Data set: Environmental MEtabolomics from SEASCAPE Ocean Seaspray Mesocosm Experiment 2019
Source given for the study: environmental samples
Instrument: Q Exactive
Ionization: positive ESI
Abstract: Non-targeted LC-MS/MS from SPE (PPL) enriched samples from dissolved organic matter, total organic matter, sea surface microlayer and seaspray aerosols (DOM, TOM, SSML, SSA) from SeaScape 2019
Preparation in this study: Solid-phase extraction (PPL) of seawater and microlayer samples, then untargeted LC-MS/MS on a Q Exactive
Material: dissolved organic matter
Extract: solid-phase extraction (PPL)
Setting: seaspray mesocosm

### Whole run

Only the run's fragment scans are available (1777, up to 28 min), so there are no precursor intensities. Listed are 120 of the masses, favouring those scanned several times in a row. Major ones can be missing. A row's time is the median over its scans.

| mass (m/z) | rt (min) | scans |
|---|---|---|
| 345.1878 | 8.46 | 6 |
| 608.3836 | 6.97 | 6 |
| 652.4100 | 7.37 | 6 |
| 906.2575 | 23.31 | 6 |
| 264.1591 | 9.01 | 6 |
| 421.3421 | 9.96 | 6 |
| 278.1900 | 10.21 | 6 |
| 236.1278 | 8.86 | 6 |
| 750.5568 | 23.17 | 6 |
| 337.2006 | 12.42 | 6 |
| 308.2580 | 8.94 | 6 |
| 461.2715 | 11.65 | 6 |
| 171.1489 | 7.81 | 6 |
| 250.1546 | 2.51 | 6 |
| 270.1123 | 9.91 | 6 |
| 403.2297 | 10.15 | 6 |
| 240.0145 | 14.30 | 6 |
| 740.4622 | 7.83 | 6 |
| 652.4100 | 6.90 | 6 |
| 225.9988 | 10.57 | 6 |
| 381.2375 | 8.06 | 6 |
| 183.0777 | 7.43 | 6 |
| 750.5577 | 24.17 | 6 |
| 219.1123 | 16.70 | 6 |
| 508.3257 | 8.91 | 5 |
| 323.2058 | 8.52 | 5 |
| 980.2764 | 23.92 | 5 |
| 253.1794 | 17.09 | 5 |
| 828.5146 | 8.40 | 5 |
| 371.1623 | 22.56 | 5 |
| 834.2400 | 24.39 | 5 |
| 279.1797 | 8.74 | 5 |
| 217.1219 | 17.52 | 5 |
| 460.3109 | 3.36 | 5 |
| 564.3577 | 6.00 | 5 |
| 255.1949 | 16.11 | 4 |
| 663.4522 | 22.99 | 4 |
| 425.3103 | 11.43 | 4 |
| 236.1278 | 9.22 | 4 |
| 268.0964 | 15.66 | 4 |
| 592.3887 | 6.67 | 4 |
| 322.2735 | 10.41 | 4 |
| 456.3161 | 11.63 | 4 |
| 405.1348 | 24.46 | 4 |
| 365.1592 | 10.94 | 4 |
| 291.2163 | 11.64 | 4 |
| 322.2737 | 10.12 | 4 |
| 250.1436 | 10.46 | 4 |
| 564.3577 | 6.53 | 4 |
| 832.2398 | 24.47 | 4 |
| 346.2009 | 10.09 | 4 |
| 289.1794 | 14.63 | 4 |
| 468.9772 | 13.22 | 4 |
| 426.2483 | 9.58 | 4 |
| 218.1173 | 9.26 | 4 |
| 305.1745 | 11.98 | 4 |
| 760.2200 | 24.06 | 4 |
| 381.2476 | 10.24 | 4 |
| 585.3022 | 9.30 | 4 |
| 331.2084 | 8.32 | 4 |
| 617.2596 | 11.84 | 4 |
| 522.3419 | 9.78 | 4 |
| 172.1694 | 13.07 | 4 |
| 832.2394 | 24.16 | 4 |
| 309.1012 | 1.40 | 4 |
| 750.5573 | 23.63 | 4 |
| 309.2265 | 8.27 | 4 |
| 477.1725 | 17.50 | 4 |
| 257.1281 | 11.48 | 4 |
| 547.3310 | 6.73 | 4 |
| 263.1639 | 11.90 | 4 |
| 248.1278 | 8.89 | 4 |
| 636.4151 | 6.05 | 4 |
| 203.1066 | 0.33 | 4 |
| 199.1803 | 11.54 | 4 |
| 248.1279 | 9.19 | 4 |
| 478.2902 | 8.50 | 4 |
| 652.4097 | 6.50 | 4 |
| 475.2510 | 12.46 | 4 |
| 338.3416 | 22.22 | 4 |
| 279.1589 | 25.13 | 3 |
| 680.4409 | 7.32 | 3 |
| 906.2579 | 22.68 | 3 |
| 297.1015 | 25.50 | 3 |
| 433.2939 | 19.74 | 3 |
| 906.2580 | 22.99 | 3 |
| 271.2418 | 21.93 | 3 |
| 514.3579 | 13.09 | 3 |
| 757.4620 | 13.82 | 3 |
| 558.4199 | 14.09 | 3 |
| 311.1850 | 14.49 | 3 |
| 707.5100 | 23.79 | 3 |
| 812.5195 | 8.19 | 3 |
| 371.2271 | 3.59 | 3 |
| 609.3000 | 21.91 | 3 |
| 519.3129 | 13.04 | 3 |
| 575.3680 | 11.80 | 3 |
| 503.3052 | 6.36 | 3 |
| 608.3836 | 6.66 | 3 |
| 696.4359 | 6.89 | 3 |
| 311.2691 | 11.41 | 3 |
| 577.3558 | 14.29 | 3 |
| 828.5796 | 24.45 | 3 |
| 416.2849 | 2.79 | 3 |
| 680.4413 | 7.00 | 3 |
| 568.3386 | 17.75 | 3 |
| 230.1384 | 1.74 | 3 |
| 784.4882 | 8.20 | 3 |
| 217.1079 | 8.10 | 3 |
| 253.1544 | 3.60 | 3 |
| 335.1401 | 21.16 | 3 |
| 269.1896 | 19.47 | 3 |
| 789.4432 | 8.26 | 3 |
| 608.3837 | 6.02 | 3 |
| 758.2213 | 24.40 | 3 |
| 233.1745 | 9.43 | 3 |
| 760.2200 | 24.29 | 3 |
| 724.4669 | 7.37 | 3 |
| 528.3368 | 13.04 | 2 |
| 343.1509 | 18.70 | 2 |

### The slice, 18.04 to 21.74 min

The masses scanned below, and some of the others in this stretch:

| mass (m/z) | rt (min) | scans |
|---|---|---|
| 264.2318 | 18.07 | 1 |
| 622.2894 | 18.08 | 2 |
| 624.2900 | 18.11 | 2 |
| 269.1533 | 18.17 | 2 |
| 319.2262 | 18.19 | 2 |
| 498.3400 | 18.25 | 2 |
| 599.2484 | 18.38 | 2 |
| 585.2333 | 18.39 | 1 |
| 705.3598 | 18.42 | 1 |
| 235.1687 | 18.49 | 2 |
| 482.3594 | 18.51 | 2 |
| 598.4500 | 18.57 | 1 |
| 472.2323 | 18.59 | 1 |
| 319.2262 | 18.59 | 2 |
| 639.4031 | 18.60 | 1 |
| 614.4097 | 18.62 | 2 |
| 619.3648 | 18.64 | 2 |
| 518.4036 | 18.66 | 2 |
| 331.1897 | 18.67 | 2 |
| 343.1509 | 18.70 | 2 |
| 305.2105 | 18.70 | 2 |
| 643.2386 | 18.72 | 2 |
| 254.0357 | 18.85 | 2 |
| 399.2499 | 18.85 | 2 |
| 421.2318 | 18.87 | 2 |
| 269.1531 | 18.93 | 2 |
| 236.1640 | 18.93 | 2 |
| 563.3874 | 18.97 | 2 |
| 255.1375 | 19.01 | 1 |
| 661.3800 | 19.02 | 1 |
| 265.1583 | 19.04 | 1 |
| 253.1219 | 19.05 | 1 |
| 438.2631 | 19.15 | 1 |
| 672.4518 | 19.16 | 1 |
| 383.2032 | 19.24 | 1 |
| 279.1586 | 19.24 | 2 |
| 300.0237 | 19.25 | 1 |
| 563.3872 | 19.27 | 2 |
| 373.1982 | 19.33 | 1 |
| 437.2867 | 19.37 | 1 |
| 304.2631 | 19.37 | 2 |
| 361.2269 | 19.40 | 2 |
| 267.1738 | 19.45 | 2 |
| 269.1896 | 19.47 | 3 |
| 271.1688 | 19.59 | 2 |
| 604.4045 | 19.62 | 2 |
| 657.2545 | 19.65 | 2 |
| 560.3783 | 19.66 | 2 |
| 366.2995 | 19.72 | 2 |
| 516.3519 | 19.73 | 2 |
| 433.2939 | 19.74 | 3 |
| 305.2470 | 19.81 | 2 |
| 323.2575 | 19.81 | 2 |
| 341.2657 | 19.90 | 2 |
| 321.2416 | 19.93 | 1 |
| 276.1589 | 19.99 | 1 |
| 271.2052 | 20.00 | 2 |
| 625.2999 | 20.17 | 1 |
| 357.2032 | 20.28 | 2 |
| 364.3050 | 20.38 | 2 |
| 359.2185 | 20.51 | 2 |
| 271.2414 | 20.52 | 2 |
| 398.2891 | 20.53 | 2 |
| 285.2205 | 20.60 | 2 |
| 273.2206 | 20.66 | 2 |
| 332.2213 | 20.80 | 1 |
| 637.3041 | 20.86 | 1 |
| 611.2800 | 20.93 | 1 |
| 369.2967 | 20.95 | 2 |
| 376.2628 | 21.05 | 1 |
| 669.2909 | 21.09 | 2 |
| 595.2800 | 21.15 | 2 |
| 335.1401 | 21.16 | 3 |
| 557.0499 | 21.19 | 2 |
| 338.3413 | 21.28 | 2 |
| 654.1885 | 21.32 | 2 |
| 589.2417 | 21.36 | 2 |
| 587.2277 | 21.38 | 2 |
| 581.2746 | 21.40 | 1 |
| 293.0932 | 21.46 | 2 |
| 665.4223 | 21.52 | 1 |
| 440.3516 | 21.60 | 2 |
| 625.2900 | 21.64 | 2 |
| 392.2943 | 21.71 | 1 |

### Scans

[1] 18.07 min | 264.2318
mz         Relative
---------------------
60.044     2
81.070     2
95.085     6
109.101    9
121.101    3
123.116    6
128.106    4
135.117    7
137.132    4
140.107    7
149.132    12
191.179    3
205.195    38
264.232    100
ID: Likely formula C17H29NO ([M+H]+, ion C17H30NO+). Estimated probability 0.91. Likely class: Prenol lipids.
Possible structures for C17H29NO [M+H]+ (probability):
  N-[(2E,6E)-3,7,11-trimethyldodeca-2,6,10-trienyl]acetamide, CC(=O)NCC=C(C)CCC=C(C)CCC=C(C)C (0.41)
  none of these (0.59)
Fragment ions:
  264.232 C17H30NO+ precursor
  205.195 C15H25+
  191.179 C14H23+
  149.132 C11H17+
  140.107 C8H14NO+
  137.132 C10H17+
  135.117 C10H15+
  128.106 C7H14NO+
  123.116 C9H15+
  121.101 C9H13+
  109.101 C8H13+
  95.085 C7H11+
  81.070 C6H9+
  60.044 C2H6NO+

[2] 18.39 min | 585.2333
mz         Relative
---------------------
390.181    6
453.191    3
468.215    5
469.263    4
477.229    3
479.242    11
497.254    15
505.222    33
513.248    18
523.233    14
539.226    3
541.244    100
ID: Likely formula C32H32N4O7 ([M+H]+, ion C32H33N4O7+). Estimated probability 0.83.
Fragment ions:
  541.244 C31H33N4O5+
  523.233 C31H31N4O4+
  513.248 C30H33N4O4+
  497.254 C30H33N4O3+
  479.242 C30H31N4O2+
  468.215 C30H30NO4+
  390.181 C23H24N3O3+

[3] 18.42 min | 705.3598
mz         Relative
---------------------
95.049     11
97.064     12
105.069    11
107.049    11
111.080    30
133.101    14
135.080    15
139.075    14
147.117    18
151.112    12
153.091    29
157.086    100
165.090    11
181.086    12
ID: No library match. Formula: undetermined. Low-mass fragments fit 157.086 C8H13O3+, 153.091 C9H13O2+, 151.112 C10H15O+, 147.117 C11H15+, 139.075 C8H11O2+, 135.080 C9H11O+, 133.101 C10H13+, 111.080 C7H11O+, 107.049 C7H7O+, 105.069 C8H9+, 97.064 C6H9O+, 95.049 C6H7O+.

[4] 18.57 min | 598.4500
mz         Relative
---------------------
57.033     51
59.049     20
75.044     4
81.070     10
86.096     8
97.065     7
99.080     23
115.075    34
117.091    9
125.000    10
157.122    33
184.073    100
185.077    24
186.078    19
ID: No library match. Formula: undetermined. Low-mass fragments fit 157.122 C9H17O2+, 117.091 C6H13O2+, 115.075 C6H11O2+, 99.080 C6H11O+, 97.065 C6H9O+, 86.096 C5H12N+, 81.070 C6H9+, 59.049 C3H7O+, 57.033 C3H5O+.

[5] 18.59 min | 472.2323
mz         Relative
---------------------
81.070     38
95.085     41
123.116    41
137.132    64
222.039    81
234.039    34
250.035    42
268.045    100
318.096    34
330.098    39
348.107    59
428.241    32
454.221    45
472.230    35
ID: Likely formula C26H33NO7 ([M+H]+, ion C26H34NO7+). Estimated probability 0.95.
Fragment ions:
  472.230 C26H34NO7+ precursor
  454.221 C26H32NO6+
  428.241 C25H34NO5+
  348.107 C17H18NO7+
  318.096 C16H16NO6+
  268.045 C11H10NO7+
  250.035 C11H8NO6+
  234.039 C11H8NO5+
  222.039 C10H8NO5+
  137.132 C10H17+
  123.116 C9H15+
  95.085 C7H11+
  81.070 C6H9+

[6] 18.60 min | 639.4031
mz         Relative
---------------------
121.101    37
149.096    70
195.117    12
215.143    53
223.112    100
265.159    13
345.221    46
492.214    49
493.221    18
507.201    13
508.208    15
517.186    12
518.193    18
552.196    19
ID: Tentative composition C42H55O5+. Estimated probability 0.63.
Fragment ions:
  345.221 C25H29O+
  265.159 C19H21O+
  223.112 C16H15O+
  215.143 C15H19O+
  195.117 C15H15+
  149.096 C10H13O+
  121.101 C9H13+

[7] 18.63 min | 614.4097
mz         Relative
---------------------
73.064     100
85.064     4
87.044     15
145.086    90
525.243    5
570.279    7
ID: Likely formula C29H56O12 ([M+NH4]+, ion C29H60NO12+). Estimated probability 0.78.
Fragment ions:
  145.086 C7H13O3+
  87.044 C4H7O2+
  73.064 C4H9O+

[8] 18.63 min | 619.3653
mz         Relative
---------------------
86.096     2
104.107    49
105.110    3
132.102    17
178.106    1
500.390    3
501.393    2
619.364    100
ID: Comes out with scan 7, and the two masses fit one molecule, C29H56O12, as [M+NH4]+ there and [M+Na]+ here. The ion is then C29H56NaO12+.

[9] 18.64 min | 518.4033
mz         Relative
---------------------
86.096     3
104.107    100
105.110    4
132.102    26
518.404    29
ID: Tentatively LDGCC 18:0, CCCCCCCCCCCCCCCCCC(=O)OCC(O)COC(OCC[N+](C)(C)C)C(=O)[O-] or a related isomer (C28H55NO7, [M+H]+). Estimated probability 0.61.
Fragment ions:
  518.404 C28H56NO7+ precursor
  132.102 C6H14NO2+
  104.107 C5H14NO+

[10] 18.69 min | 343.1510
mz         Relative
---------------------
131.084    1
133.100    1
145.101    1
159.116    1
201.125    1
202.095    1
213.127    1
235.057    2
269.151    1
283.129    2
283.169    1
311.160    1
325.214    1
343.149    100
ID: The ion is C18H24NaO5+. Estimated probability 0.90.
Fragment ions:
  343.149 C18H24NaO5+ precursor
  283.129 C16H20NaO3+
  269.151 C16H22NaO2+
  235.057 C10H12NaO5+
  213.127 C15H17O+
  202.095 C11H15NaO2+•
  201.125 C12H18NaO+
  159.116 C12H15+
  145.101 C11H13+
  133.100 C10H13+

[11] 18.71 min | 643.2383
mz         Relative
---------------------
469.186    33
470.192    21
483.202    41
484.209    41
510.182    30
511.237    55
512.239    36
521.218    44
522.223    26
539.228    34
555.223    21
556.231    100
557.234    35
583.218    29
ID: Likely formula C34H34N4O9 ([M+H]+, ion C34H35N4O9+). Estimated probability 0.81.
Fragment ions:
  583.218 C32H31N4O7+
  556.231 C33H34NO7+
  555.223 C31H31N4O6+
  522.223 C28H32N3O7+
  521.218 C31H29N4O4+
  512.239 C30H32N4O4+•
  483.202 C28H27N4O4+
  470.192 C24H28N3O7+
  469.186 C27H25N4O4+

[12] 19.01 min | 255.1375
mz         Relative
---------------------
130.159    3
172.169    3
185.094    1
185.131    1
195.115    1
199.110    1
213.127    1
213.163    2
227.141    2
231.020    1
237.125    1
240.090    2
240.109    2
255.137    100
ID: Tentative composition C17H19O2+. A better scan would help confirm this.

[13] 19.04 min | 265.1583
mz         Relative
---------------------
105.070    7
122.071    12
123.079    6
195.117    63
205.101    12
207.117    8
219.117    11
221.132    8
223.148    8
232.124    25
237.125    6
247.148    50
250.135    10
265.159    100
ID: The ion is C19H21O+. Estimated probability 0.97.
Fragment ions:
  265.159 C19H21O+ precursor
  250.135 C18H18O+•
  247.148 C19H19+
  232.124 C18H16+•
  223.148 C17H19+
  221.132 C17H17+
  207.117 C16H15+
  205.101 C16H13+
  195.117 C15H15+
  105.070 C8H9+

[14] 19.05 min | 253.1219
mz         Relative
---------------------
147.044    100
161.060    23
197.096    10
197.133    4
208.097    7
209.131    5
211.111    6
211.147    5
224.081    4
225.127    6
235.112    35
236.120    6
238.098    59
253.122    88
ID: The ion is C17H17O2+. Estimated probability 0.99.
Fragment ions:
  253.122 C17H17O2+ precursor
  238.098 C16H14O2+•
  235.112 C17H15O+
  225.127 C16H17O+
  211.111 C15H15O+
  209.131 C16H17+
  197.133 C15H17+
  197.096 C14H13O+
  161.060 C10H9O2+
  147.044 C9H7O2+

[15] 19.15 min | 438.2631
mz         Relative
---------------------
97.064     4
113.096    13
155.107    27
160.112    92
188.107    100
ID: Tentative composition C27H36NO4+. Estimated probability 0.66.
Fragment ions:
  188.107 C12H14NO+
  160.112 C11H14N+
  155.107 C9H15O2+
  113.096 C7H13O+

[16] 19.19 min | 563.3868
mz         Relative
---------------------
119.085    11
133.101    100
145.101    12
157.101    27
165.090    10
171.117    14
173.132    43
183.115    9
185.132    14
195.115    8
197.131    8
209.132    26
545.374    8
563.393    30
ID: Likely formula C40H50O2 ([M+H]+, ion C40H51O2+). Estimated probability 0.91. Likely class: Prenol lipids.
Fragment ions:
  563.393 C40H51O2+ precursor
  209.132 C16H17+
  197.131 C15H17+
  195.115 C15H15+
  185.132 C14H17+
  173.132 C13H17+
  171.117 C13H15+
  165.090 C10H13O2+
  157.101 C12H13+
  145.101 C11H13+
  133.101 C10H13+
  119.085 C9H11+

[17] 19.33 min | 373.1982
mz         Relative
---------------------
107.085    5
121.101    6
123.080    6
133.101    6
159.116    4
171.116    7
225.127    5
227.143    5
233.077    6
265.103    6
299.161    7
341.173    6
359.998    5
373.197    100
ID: The ion is C20H30NaO5+. Estimated probability 0.95.
Fragment ions:
  373.197 C20H30NaO5+ precursor
  299.161 C17H24NaO3+
  233.077 C11H14NaO4+
  227.143 C16H19O+
  171.116 C13H15+
  159.116 C12H15+
  133.101 C10H13+
  123.080 C8H11O+
  121.101 C9H13+
  107.085 C8H11+

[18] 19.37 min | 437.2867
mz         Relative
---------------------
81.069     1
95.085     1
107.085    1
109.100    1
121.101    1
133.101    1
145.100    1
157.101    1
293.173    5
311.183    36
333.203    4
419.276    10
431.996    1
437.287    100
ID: Likely formula C23H42O6 ([M+Na]+, ion C23H42NaO6+). Estimated probability 0.95.
Possible structures for C23H42O6 [M+Na]+ (probability):
  CC(C)CC1OC(=O)C(C)C(O)C(C)C(O)C(C)CC(C)C(=O)C(C)C(O)C1C (0.10)
  CCC1OC(=O)C(C)C(C)C(C)C(C)C(C)(O)CC(C)C(=O)C(C)C(O)C1(C)O (0.05)
  CCC(C)C1OC(=O)C(C)C(O)C(C)C(O)C(C)CC(C)C(=O)C(C)C(O)C1C (0.03)
  none of these (0.82)
Fragment ions:
  437.287 C23H42NaO6+ precursor
  419.276 C23H40NaO5+
  333.203 C18H30NaO4+
  311.183 C15H28NaO5+

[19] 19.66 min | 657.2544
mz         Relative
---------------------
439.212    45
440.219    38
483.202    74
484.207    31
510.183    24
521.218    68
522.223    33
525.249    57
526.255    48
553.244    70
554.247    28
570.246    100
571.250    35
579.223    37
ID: Likely formula C35H36N4O9 ([M+H]+, ion C35H37N4O9+). Estimated probability 0.96.
Fragment ions:
  579.223 C33H31N4O6+
  570.246 C34H36NO7+
  553.244 C32H33N4O5+
  526.255 C31H34N4O4+•
  521.218 C31H29N4O4+
  483.202 C28H27N4O4+
  439.212 C27H27N4O2+

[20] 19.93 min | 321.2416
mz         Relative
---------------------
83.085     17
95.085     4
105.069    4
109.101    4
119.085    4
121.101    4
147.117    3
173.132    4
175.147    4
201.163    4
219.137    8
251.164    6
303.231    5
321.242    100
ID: The ion is C20H33O3+. Estimated probability 1.00.
Fragment ions:
  321.242 C20H33O3+ precursor
  303.231 C20H31O2+
  251.164 C15H23O3+
  219.137 C14H19O2+
  201.163 C15H21+
  175.147 C13H19+
  173.132 C13H17+
  147.117 C11H15+
  121.101 C9H13+
  119.085 C9H11+
  109.101 C8H13+
  105.069 C8H9+
  95.085 C7H11+
  83.085 C6H11+

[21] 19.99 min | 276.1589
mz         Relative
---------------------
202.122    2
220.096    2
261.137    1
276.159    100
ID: The ion is C16H22NO3+. Estimated probability 0.99.
Fragment ions:
  276.159 C16H22NO3+ precursor
  220.096 C12H14NO3+
  202.122 C13H16NO+

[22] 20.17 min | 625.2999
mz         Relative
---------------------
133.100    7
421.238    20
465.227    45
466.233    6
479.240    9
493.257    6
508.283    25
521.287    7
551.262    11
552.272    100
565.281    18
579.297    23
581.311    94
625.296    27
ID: Likely formula C36H40N4O6 ([M+H]+, ion C36H41N4O6+). Estimated probability 0.95. Likely class: Tetrapyrroles and derivatives.
Possible structures for C36H40N4O6 [M+H]+ (probability):
  C=Cc1c(C)c2cc3nc(c(CC(=O)OC)c4nc(cc5[nH]c(cc1[nH]2)c(C)c5CC)C(C)=C4C(=O)O)C(CCC(=O)OC)C3C (0.22)
  none of these (0.78)
Fragment ions:
  625.296 C36H41N4O6+ precursor
  581.311 C35H41N4O4+
  579.297 C35H39N4O4+
  552.272 C35H38NO5+
  551.262 C33H35N4O4+
  508.283 C34H38NO3+
  421.238 C28H29N4+
  133.100 C10H13+

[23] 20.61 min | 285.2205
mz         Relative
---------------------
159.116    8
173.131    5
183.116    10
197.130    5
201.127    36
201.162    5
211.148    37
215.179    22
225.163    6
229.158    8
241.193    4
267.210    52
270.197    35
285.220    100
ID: The ion is C20H29O+. Estimated probability 1.00.
Fragment ions:
  285.220 C20H29O+ precursor
  270.197 C19H26O+•
  267.210 C20H27+
  229.158 C16H21O+
  225.163 C17H21+
  215.179 C16H23+
  211.148 C16H19+
  201.127 C14H17O+
  183.116 C14H15+
  173.131 C13H17+
  159.116 C12H15+

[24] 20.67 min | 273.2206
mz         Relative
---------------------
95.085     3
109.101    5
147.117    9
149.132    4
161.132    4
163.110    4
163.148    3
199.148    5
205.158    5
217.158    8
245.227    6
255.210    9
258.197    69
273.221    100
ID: The ion is C19H29O+. Estimated probability 1.00.
Fragment ions:
  273.221 C19H29O+ precursor
  258.197 C18H26O+•
  255.210 C19H27+
  245.227 C18H29+
  217.158 C15H21O+
  205.158 C14H21O+
  199.148 C15H19+
  163.148 C12H19+
  163.110 C11H15O+
  161.132 C12H17+
  149.132 C11H17+
  147.117 C11H15+
  109.101 C8H13+
  95.085 C7H11+

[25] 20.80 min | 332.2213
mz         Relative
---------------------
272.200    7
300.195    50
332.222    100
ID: The ion is C20H30NO3+. Estimated probability 1.00.
Fragment ions:
  332.222 C20H30NO3+ precursor
  300.195 C19H26NO2+
  272.200 C18H26NO+

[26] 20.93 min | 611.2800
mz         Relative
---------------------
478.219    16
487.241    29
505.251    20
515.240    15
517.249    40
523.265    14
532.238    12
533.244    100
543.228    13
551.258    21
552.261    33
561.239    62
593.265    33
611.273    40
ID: C29H34F3N10O2+ fits the precursor's mass; [M+H]+ of C29H33F3N10O2. Structure not assigned.
Fragment ions:
  611.273 C29H34F3N10O2+ precursor
  561.239 C28H29F2N9O2+•
  552.261 C27H32F2N9O2+
  551.258 C27H30F3N10+
  543.228 C28H27F2N9O+•
  517.249 C27H29F2N9+•
  515.240 C26H28FN10O+

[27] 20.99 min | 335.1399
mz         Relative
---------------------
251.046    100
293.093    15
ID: Likely formula C18H23O4P ([M+H]+, ion C18H24O4P+). Estimated probability 0.98. Likely class: Organic phosphoric acids and derivatives.
Possible structures for C18H23O4P [M+H]+ (probability):
  bis(2-propan-2-ylphenyl) hydrogen phosphate, CC(C)c1ccccc1OP(=O)(O)Oc1ccccc1C(C)C (0.06)
  bis(4-propan-2-ylphenyl) hydrogen phosphate, CC(C)c1ccc(OP(=O)(O)Oc2ccc(C(C)C)cc2)cc1 (0.06)
  bis(3-propan-2-ylphenyl) hydrogen phosphate, CC(C)c1cccc(OP(=O)(O)Oc2cccc(C(C)C)c2)c1 (0.06)
  none of these (0.82)
Fragment ions:
  293.093 C15H18O4P+
  251.046 C12H12O4P+

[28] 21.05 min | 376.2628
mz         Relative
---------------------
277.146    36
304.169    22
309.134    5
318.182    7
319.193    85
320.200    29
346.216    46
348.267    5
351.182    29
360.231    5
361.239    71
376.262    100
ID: The ion is C26H34NO+. Estimated probability 0.98.
Fragment ions:
  376.262 C26H34NO+ precursor
  361.239 C25H31NO+•
  360.231 C25H30NO+
  348.267 C25H34N+
  346.216 C24H28NO+
  320.200 C22H26NO+
  319.193 C22H25NO+•
  304.169 C21H22NO+
  277.146 C19H19NO+•

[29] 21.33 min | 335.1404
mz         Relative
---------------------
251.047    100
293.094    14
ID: Likely formula C18H23O4P ([M+H]+, ion C18H24O4P+). Estimated probability 0.98.
Possible structures for C18H23O4P [M+H]+ (probability):
  bis(2-propan-2-ylphenyl) hydrogen phosphate, CC(C)c1ccccc1OP(=O)(O)Oc1ccccc1C(C)C (0.06)
  bis(4-propan-2-ylphenyl) hydrogen phosphate, CC(C)c1ccc(OP(=O)(O)Oc2ccc(C(C)C)cc2)cc1 (0.06)
  bis(3-propan-2-ylphenyl) hydrogen phosphate, CC(C)c1cccc(OP(=O)(O)Oc2cccc(C(C)C)c2)c1 (0.06)
  none of these (0.82)
Fragment ions:
  293.094 C15H18O4P+
  251.047 C12H12O4P+

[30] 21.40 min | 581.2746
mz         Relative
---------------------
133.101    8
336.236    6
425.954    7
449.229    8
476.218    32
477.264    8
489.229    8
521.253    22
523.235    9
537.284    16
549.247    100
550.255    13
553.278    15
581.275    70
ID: Likely formula C34H36N4O5 ([M+H]+, ion C34H37N4O5+). Estimated probability 0.92.
Possible structures for C34H36N4O5 [M+H]+ (probability):
  C=CC1=C(C)c2cc3nc(c4c5[nH]c(cc6[nH]c(cc1n2)C(C)C6CC)c(C)c5C(=O)OC4=O)C(CCC(=O)OC)C3C (0.33)
  none of these (0.67)
Fragment ions:
  581.275 C34H37N4O5+ precursor
  553.278 C33H37N4O4+
  550.255 C33H34N4O4+•
  549.247 C33H33N4O4+
  537.284 C33H37N4O3+
  521.253 C32H33N4O3+
  477.264 C31H33N4O+
  476.218 C27H30N3O5+
  133.101 C10H13+

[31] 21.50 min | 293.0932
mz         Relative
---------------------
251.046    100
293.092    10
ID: Likely formula C15H17O4P ([M+H]+, ion C15H18O4P+). Estimated probability 0.99.
Possible structures for C15H17O4P [M+H]+ (probability):
  Isopropyl diphenyl phosphate, CC(C)OP(=O)(Oc1ccccc1)Oc1ccccc1 (0.22)
  none of these (0.78)
Fragment ions:
  293.092 C15H18O4P+ precursor
  251.046 C12H12O4P+

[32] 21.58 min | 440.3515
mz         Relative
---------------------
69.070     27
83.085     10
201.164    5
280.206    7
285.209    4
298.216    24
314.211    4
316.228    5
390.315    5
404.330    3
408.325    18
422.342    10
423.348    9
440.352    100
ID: The ion is C29H46NO2+. Estimated probability 0.93.
Fragment ions:
  440.352 C29H46NO2+ precursor
  423.348 C29H45NO+•
  422.342 C29H44NO+
  408.325 C28H42NO+
  404.330 C29H42N+
  390.315 C28H40N+
  314.211 C20H28NO2+
  298.216 C20H28NO+
  285.209 C19H27NO+•
  280.206 C20H26N+
  201.164 C15H21+
  83.085 C6H11+
  69.070 C5H9+

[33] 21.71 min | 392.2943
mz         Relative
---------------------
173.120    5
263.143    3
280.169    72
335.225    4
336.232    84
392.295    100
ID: Likely formula C27H37NO ([M+H]+, ion C27H38NO+). Estimated probability 0.81.
Fragment ions:
  392.295 C27H38NO+ precursor
  336.232 C23H30NO+
  280.169 C19H22NO+

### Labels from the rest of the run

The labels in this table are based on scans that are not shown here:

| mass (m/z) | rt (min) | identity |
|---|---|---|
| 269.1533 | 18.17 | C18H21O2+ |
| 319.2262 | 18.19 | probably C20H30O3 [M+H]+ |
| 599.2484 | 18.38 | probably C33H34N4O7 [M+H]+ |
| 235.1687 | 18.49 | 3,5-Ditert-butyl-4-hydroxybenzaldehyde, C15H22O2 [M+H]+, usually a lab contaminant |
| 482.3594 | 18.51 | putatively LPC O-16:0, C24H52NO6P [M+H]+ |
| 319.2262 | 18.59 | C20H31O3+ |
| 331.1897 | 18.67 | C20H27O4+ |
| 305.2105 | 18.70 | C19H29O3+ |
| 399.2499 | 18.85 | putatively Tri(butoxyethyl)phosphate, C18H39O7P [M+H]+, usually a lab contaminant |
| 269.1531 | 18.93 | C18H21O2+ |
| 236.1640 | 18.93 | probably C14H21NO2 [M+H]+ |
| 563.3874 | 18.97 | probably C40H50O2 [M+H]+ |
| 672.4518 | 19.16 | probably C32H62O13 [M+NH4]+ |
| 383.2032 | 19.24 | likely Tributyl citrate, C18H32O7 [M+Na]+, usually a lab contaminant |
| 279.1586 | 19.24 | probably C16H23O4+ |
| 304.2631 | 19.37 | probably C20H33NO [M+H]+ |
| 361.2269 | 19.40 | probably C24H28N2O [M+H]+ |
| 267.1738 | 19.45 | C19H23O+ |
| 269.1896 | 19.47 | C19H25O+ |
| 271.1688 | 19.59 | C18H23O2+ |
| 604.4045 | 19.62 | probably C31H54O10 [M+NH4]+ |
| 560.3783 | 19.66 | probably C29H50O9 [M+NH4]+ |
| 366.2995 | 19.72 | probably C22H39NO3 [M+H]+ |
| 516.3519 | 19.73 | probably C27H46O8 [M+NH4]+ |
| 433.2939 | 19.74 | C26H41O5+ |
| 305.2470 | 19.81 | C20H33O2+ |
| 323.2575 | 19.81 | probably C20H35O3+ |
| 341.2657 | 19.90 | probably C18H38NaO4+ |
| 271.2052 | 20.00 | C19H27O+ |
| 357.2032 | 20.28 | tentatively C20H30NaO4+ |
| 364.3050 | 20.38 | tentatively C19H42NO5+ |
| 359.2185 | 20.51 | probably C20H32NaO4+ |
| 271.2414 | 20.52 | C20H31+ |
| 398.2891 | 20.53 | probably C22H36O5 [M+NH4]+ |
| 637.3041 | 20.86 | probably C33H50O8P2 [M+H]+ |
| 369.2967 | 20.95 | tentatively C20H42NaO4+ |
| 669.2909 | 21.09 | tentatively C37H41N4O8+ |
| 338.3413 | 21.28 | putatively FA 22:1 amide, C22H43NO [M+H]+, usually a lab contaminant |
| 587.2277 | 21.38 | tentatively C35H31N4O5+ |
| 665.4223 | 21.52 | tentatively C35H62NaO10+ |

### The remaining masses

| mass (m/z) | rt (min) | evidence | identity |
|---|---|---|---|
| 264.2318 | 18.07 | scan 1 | probably C17H29NO [M+H]+ |
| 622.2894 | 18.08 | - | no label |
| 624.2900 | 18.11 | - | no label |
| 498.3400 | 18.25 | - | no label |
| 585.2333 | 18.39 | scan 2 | probably C32H32N4O7 [M+H]+ |
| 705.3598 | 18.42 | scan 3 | no label |
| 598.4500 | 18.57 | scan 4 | no label |
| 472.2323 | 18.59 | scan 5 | probably C26H33NO7 [M+H]+ |
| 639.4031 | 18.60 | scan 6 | tentatively C42H55O5+ |
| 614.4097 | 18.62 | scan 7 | probably C29H56O12 [M+NH4]+ |
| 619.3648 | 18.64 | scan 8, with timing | probably [M+Na]+ of the molecule that gives 614.4097 (C29H56O12) |
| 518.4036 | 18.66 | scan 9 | tentatively LDGCC 18:0 or an isomer, C28H55NO7 [M+H]+ |
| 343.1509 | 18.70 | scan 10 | C18H24NaO5+ |
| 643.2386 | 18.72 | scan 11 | probably C34H34N4O9 [M+H]+ |
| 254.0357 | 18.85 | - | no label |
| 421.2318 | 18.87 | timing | probably [M+Na]+ of the molecule that gives 399.2499 (putatively Tri(butoxyethyl)phosphate), usually a lab contaminant |
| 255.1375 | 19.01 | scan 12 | tentatively C17H19O2+ |
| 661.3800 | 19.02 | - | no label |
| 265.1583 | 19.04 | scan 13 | C19H21O+ |
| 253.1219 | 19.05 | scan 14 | C17H17O2+ |
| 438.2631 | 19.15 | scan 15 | tentatively C27H36NO4+ |
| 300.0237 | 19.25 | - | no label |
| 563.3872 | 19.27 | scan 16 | probably C40H50O2 [M+H]+ |
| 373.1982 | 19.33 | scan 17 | C20H30NaO5+ |
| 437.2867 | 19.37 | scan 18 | probably C23H42O6 [M+Na]+ |
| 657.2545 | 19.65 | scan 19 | probably C35H36N4O9 [M+H]+ |
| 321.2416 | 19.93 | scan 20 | C20H33O3+ |
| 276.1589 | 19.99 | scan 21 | C16H22NO3+ |
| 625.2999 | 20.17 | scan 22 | probably C36H40N4O6 [M+H]+ |
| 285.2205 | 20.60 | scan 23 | C20H29O+ |
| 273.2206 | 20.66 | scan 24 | C19H29O+ |
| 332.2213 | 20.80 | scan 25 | C20H30NO3+ |
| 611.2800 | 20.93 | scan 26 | probably C29H33F3N10O2 [M+H]+ |
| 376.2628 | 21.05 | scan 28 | C26H34NO+ |
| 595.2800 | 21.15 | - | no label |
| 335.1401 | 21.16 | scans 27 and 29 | probably C18H23O4P [M+H]+ |
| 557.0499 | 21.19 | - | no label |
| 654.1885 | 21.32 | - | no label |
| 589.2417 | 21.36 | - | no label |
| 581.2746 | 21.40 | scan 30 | probably C34H36N4O5 [M+H]+ |
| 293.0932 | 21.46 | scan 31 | probably C15H17O4P [M+H]+ |
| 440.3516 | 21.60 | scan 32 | C29H46NO2+ |
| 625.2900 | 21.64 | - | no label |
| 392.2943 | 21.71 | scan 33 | probably C27H37NO [M+H]+ |

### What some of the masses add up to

- At 18.62 min, 2 masses probably come from one molecule, C29H56O12: 614.4097 [M+NH4]+ and 619.3648 [M+Na]+.
- At 18.85 min, 2 masses probably come from one molecule, putatively Tri(butoxyethyl)phosphate (C18H39O7P), usually a lab contaminant: 399.2499 [M+H]+ and 421.2318 [M+Na]+.